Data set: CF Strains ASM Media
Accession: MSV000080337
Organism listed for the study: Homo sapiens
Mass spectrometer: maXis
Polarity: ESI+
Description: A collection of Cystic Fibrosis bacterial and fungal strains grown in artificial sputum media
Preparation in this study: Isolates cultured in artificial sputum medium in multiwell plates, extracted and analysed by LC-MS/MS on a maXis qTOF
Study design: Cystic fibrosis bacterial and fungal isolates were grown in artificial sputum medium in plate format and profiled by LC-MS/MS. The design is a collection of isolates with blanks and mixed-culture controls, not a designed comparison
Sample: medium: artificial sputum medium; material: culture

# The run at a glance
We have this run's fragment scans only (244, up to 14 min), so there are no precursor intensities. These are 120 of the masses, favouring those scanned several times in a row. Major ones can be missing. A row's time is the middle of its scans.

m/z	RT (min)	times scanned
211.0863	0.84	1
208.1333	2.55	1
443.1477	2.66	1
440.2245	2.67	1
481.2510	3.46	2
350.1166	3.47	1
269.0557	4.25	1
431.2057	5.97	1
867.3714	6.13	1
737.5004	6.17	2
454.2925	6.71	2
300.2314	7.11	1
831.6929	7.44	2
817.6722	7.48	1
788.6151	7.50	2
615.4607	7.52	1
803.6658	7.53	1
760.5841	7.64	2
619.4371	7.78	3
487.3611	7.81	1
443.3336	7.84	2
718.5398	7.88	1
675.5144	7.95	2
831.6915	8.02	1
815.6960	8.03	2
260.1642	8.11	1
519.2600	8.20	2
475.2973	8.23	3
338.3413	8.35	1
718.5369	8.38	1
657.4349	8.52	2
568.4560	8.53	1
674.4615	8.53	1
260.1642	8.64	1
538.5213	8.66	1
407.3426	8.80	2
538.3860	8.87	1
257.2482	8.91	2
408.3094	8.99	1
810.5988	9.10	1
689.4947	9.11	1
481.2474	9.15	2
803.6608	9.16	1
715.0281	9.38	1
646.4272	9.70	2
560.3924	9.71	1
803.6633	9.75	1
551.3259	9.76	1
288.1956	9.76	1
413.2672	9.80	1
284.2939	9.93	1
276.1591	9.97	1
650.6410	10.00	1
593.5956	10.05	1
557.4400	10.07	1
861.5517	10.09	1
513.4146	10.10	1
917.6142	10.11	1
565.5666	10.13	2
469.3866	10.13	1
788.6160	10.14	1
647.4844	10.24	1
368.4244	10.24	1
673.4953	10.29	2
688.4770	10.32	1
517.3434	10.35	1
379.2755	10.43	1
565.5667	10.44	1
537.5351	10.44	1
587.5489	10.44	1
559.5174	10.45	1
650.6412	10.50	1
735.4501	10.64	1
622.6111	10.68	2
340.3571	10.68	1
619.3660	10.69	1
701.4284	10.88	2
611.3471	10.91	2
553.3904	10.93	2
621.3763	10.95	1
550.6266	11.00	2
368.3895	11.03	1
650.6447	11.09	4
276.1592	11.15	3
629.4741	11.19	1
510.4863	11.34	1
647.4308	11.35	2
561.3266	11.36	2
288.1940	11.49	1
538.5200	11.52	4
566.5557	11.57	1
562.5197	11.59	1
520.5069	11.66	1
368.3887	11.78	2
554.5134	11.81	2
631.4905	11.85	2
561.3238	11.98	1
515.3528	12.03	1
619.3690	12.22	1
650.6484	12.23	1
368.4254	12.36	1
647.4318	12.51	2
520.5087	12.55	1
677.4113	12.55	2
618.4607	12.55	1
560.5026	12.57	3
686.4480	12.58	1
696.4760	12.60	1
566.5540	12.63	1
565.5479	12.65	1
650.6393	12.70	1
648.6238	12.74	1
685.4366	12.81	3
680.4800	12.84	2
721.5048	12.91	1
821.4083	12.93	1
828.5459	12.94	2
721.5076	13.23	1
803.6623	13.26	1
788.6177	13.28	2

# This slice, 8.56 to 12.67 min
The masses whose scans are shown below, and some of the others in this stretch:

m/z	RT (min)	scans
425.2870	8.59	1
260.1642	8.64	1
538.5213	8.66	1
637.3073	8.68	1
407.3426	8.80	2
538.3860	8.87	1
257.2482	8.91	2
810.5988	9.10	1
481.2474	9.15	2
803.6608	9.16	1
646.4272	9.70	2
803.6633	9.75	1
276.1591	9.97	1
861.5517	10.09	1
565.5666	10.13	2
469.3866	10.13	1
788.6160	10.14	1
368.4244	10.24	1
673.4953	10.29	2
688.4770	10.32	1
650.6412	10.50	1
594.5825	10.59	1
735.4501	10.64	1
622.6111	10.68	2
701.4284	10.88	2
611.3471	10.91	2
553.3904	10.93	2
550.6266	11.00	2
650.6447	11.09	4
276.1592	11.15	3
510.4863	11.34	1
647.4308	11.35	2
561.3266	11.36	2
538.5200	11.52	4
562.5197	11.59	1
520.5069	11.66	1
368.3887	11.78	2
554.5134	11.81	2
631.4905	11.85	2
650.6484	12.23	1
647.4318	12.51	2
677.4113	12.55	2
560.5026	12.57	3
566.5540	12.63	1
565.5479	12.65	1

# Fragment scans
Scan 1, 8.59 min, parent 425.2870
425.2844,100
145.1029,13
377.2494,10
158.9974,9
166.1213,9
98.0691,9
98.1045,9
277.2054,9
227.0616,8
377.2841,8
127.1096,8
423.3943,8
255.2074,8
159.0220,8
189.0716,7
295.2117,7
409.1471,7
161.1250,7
Tentative composition C22H42NaO6+. This ion alone may not settle the call.

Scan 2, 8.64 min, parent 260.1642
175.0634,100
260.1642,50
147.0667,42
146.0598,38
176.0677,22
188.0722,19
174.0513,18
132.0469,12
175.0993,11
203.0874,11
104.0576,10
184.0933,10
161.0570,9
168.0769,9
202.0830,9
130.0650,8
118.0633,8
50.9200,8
[M+H]+ of C16H21NO2; best candidate, uncertain: 2-heptyl-3-hydroxy-4(1H)-Quinolone, CCCCCCCc1nc2ccccc2c(O)c1O. Estimated probability 0.57. Class: Quinolines and derivatives.
Peak formulas, by exact mass: 260.1642 = precursor; 188.0722 = C11H10NO2+ (loss of C5H12); 146.0598 = C9H8NO+ (loss of C7H14O); 130.0650 = C9H8N+ (loss of C7H14O2)
Ranked candidates for C16H21NO2 [M+H]+: 2-heptyl-3-hydroxy-4(1H)-Quinolone, CCCCCCCc1nc2ccccc2c(O)c1O 0.57; something else 0.43

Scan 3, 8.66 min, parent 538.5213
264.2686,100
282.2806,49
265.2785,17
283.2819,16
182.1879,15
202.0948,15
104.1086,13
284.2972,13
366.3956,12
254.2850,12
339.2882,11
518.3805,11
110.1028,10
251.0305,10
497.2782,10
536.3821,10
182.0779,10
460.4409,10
[M+H]+ of Cer 18:1;O2/16:0, C34H67NO3 (rule-based lipid annotation).
Peak formulas, by exact mass: 339.2882 = C21H39O3+ (loss of C13H29N); 284.2972 = C18H38NO+; 282.2806 = C18H36NO+; 264.2686 = C18H34N+; 254.2850 = C17H36N+

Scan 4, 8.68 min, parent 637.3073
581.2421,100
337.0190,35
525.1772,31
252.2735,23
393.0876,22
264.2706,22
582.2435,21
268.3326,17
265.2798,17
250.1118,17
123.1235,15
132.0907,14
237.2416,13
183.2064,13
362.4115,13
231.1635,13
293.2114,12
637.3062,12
Neutral losses: C4H8 to 581.2421.

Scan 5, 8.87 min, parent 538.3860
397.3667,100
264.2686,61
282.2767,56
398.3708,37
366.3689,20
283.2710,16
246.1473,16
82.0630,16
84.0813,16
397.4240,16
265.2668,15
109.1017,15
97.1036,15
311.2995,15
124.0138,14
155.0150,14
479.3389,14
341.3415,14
LPE 22:0, C27H56NO7P, [M+H]+; lysophosphatidylethanolamine by its class-specific fragments. Branching and the place of the chain on the backbone are not determined.
Peak formulas, by exact mass: 397.3667 = C25H49O3+ (loss of C2H8NO4P); 341.3415 = C22H45O2+ (loss of C5H12NO5P); 264.2686 = C18H34N+; 246.1473 = C15H20NO2+; 109.1017 = C8H13+; 84.0813 = C5H10N+

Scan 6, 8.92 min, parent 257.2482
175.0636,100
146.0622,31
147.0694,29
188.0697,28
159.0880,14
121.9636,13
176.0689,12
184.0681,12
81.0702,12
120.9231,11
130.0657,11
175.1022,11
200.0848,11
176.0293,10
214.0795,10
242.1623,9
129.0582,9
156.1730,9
Tentative composition C16H33O2+. A better scan would help confirm this. Much of the strong signal is not assigned to this ion.

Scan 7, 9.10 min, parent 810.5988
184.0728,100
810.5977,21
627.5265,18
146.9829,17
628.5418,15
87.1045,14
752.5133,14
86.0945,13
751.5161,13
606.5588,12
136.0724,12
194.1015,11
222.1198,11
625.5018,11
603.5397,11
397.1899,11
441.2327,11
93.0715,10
Likely the lipid PC 38:4 (C46H84NO8P, [M+H]+). Estimated probability 0.74.
Peak formulas, by exact mass: 810.5977 = precursor; 603.5397 = C39H71O4+; 397.1899 = C24H30O3P+; 194.1015 = C7H16NO5+; 184.0728 = C5H15NO4P+; 146.9829 = C4H4O4P+

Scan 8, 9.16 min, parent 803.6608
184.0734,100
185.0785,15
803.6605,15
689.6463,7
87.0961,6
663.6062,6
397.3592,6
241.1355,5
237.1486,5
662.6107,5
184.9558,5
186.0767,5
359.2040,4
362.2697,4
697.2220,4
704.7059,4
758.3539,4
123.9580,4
Tentatively the lipid SM 40:1;O3 (C45H91N2O7P, [M+H]+). Estimated probability 0.57.
Peak formulas, by exact mass: 662.6107 = C42H80NO4+; 362.2697 = C22H36NO3+; 237.1486 = C14H21O3+; 184.0734 = C5H15NO4P+

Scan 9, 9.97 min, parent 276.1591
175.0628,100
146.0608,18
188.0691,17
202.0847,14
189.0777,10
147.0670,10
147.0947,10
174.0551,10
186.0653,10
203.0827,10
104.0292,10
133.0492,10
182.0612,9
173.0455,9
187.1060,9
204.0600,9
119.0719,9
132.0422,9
Ion C16H22NO3+, likely [M+H]+ of C16H21NO3; structure open. Estimated probability 0.92. Class: Quinolines and derivatives.
Peak formulas, by exact mass: 202.0847 = C12H12NO2+ (loss of C4H10O); 188.0691 = C11H10NO2+ (loss of C5H12O); 174.0551 = C10H8NO2+ (loss of C6H14O); 146.0608 = C9H8NO+ (loss of C7H14O2)
Ranked candidates for C16H21NO3 [M+H]+: 3-hydroxy-2-(7-hydroxyheptyl)-1H-quinolin-4-one, OCCCCCCCc1nc2ccccc2c(O)c1O (in silico) 0.11; something else 0.89

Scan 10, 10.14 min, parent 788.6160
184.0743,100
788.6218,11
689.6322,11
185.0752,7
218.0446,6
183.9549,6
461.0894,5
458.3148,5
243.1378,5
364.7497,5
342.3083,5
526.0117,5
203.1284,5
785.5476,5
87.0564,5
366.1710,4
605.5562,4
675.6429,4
Level 3: PC 36:1 | C44H86NO8P | [M+H]+.
Peak formulas, by exact mass: 788.6218 = precursor; 218.0446 = C11H8NO4+; 203.1284 = C10H19O4+

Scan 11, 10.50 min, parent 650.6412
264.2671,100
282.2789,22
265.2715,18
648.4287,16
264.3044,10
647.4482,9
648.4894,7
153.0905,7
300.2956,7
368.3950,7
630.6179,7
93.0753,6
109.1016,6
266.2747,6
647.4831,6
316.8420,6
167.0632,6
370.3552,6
Fragments are those of a ceramide. Mass fits Cer 18:1;O2/24:0, C42H83NO3, as [M+H]+. Double-bond positions are not determined.
Peak formulas, by exact mass: 282.2789 = C18H36NO+; 264.2671 = C18H34N+; 153.0905 = C9H13O2+; 109.1016 = C8H13+

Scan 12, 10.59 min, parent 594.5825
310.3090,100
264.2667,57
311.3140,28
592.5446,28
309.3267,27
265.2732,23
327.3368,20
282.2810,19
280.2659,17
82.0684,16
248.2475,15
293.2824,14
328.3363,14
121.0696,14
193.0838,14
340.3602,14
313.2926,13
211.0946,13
[M+H]+ of Cer 18:1;O2/20:0, C38H75NO3 (rule-based lipid annotation).
Peak formulas, by exact mass: 340.3602 = C22H46NO+; 310.3090 = C20H40NO+; 293.2824 = C20H37O+; 282.2810 = C18H36NO+; 280.2659 = C18H34NO+; 264.2667 = C18H34N+

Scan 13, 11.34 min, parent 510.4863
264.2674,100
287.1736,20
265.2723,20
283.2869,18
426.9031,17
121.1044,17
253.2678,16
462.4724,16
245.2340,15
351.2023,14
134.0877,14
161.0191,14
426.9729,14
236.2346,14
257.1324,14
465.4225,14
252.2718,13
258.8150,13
Level 3: Cer 18:1;O2/14:0 | C32H63NO3 | [M+H]+.
Peak formulas, by exact mass: 264.2674 = C18H34N+

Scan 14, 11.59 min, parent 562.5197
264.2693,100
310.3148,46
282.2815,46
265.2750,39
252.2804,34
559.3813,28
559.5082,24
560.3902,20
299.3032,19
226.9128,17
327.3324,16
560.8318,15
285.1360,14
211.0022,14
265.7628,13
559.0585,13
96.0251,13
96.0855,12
Fragments are those of a ceramide. Mass fits Cer 18:1;O2/18:2, C36H67NO3, as [M+H]+. Double-bond positions are not determined.
Peak formulas, by exact mass: 282.2815 = C18H36NO+; 264.2693 = C18H34N+

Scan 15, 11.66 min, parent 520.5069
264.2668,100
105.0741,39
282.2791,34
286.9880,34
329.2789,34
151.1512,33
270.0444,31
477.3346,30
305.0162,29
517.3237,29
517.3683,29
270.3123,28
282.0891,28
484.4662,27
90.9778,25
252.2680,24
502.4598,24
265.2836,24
Lipid: Cer 18:1;O2/16:0 (C34H67NO3, [M+H-H2O]+).
Peak formulas, by exact mass: 282.2791 = C18H36NO+; 264.2668 = C18H34N+; 252.2680 = C17H34N+

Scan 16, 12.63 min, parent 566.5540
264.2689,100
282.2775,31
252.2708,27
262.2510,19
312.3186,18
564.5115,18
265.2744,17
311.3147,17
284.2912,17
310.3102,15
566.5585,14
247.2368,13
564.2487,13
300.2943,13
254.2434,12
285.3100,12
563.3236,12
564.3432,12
Lipid: Cer 18:1;O2/18:0 (C36H71NO3, [M+H]+).
Peak formulas, by exact mass: 310.3102 = C20H40NO+; 282.2775 = C18H36NO+; 264.2689 = C18H34N+; 262.2510 = C18H32N+; 252.2708 = C17H34N+

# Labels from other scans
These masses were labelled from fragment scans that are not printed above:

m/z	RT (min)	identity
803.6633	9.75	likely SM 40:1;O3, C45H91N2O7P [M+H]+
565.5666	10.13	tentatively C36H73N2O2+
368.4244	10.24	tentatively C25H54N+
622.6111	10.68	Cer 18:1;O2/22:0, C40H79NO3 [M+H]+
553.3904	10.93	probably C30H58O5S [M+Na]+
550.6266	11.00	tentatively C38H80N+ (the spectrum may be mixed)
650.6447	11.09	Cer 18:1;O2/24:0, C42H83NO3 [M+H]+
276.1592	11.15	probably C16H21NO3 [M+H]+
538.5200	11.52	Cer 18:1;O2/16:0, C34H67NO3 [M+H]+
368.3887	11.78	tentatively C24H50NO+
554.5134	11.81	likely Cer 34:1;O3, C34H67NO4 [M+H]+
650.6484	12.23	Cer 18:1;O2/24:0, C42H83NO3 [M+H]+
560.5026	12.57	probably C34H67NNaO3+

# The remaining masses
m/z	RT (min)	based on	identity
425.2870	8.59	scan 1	tentatively C22H42NaO6+
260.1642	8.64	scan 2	tentatively 2-heptyl-3-hydroxy-4(1H)-Quinolone, C16H21NO2 [M+H]+
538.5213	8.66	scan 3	Cer 18:1;O2/16:0, C34H67NO3 [M+H]+
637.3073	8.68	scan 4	unassigned
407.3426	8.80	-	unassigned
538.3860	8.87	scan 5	LPE 22:0, C27H56NO7P [M+H]+
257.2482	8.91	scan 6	tentatively C16H33O2+ (the spectrum may be mixed)
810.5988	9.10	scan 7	likely PC 38:4, C46H84NO8P [M+H]+
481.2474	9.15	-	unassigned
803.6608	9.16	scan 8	tentatively SM 40:1;O3, C45H91N2O7P [M+H]+
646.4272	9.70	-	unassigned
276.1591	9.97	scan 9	probably C16H21NO3 [M+H]+
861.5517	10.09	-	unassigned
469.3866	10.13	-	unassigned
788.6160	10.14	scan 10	PC 36:1, C44H86NO8P [M+H]+
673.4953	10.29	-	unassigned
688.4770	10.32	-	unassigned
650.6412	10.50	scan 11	Cer 18:1;O2/24:0, C42H83NO3 [M+H]+
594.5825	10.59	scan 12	Cer 18:1;O2/20:0, C38H75NO3 [M+H]+
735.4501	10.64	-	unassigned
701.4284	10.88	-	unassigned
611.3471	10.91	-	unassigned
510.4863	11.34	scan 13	Cer 18:1;O2/14:0, C32H63NO3 [M+H]+
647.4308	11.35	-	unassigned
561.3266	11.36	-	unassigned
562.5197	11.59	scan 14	Cer 18:1;O2/18:2, C36H67NO3 [M+H]+
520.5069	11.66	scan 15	Cer 18:1;O2/16:0, C34H67NO3 [M+H-H2O]+
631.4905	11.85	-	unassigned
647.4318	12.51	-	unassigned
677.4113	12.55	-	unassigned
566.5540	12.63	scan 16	Cer 18:1;O2/18:0, C36H71NO3 [M+H]+
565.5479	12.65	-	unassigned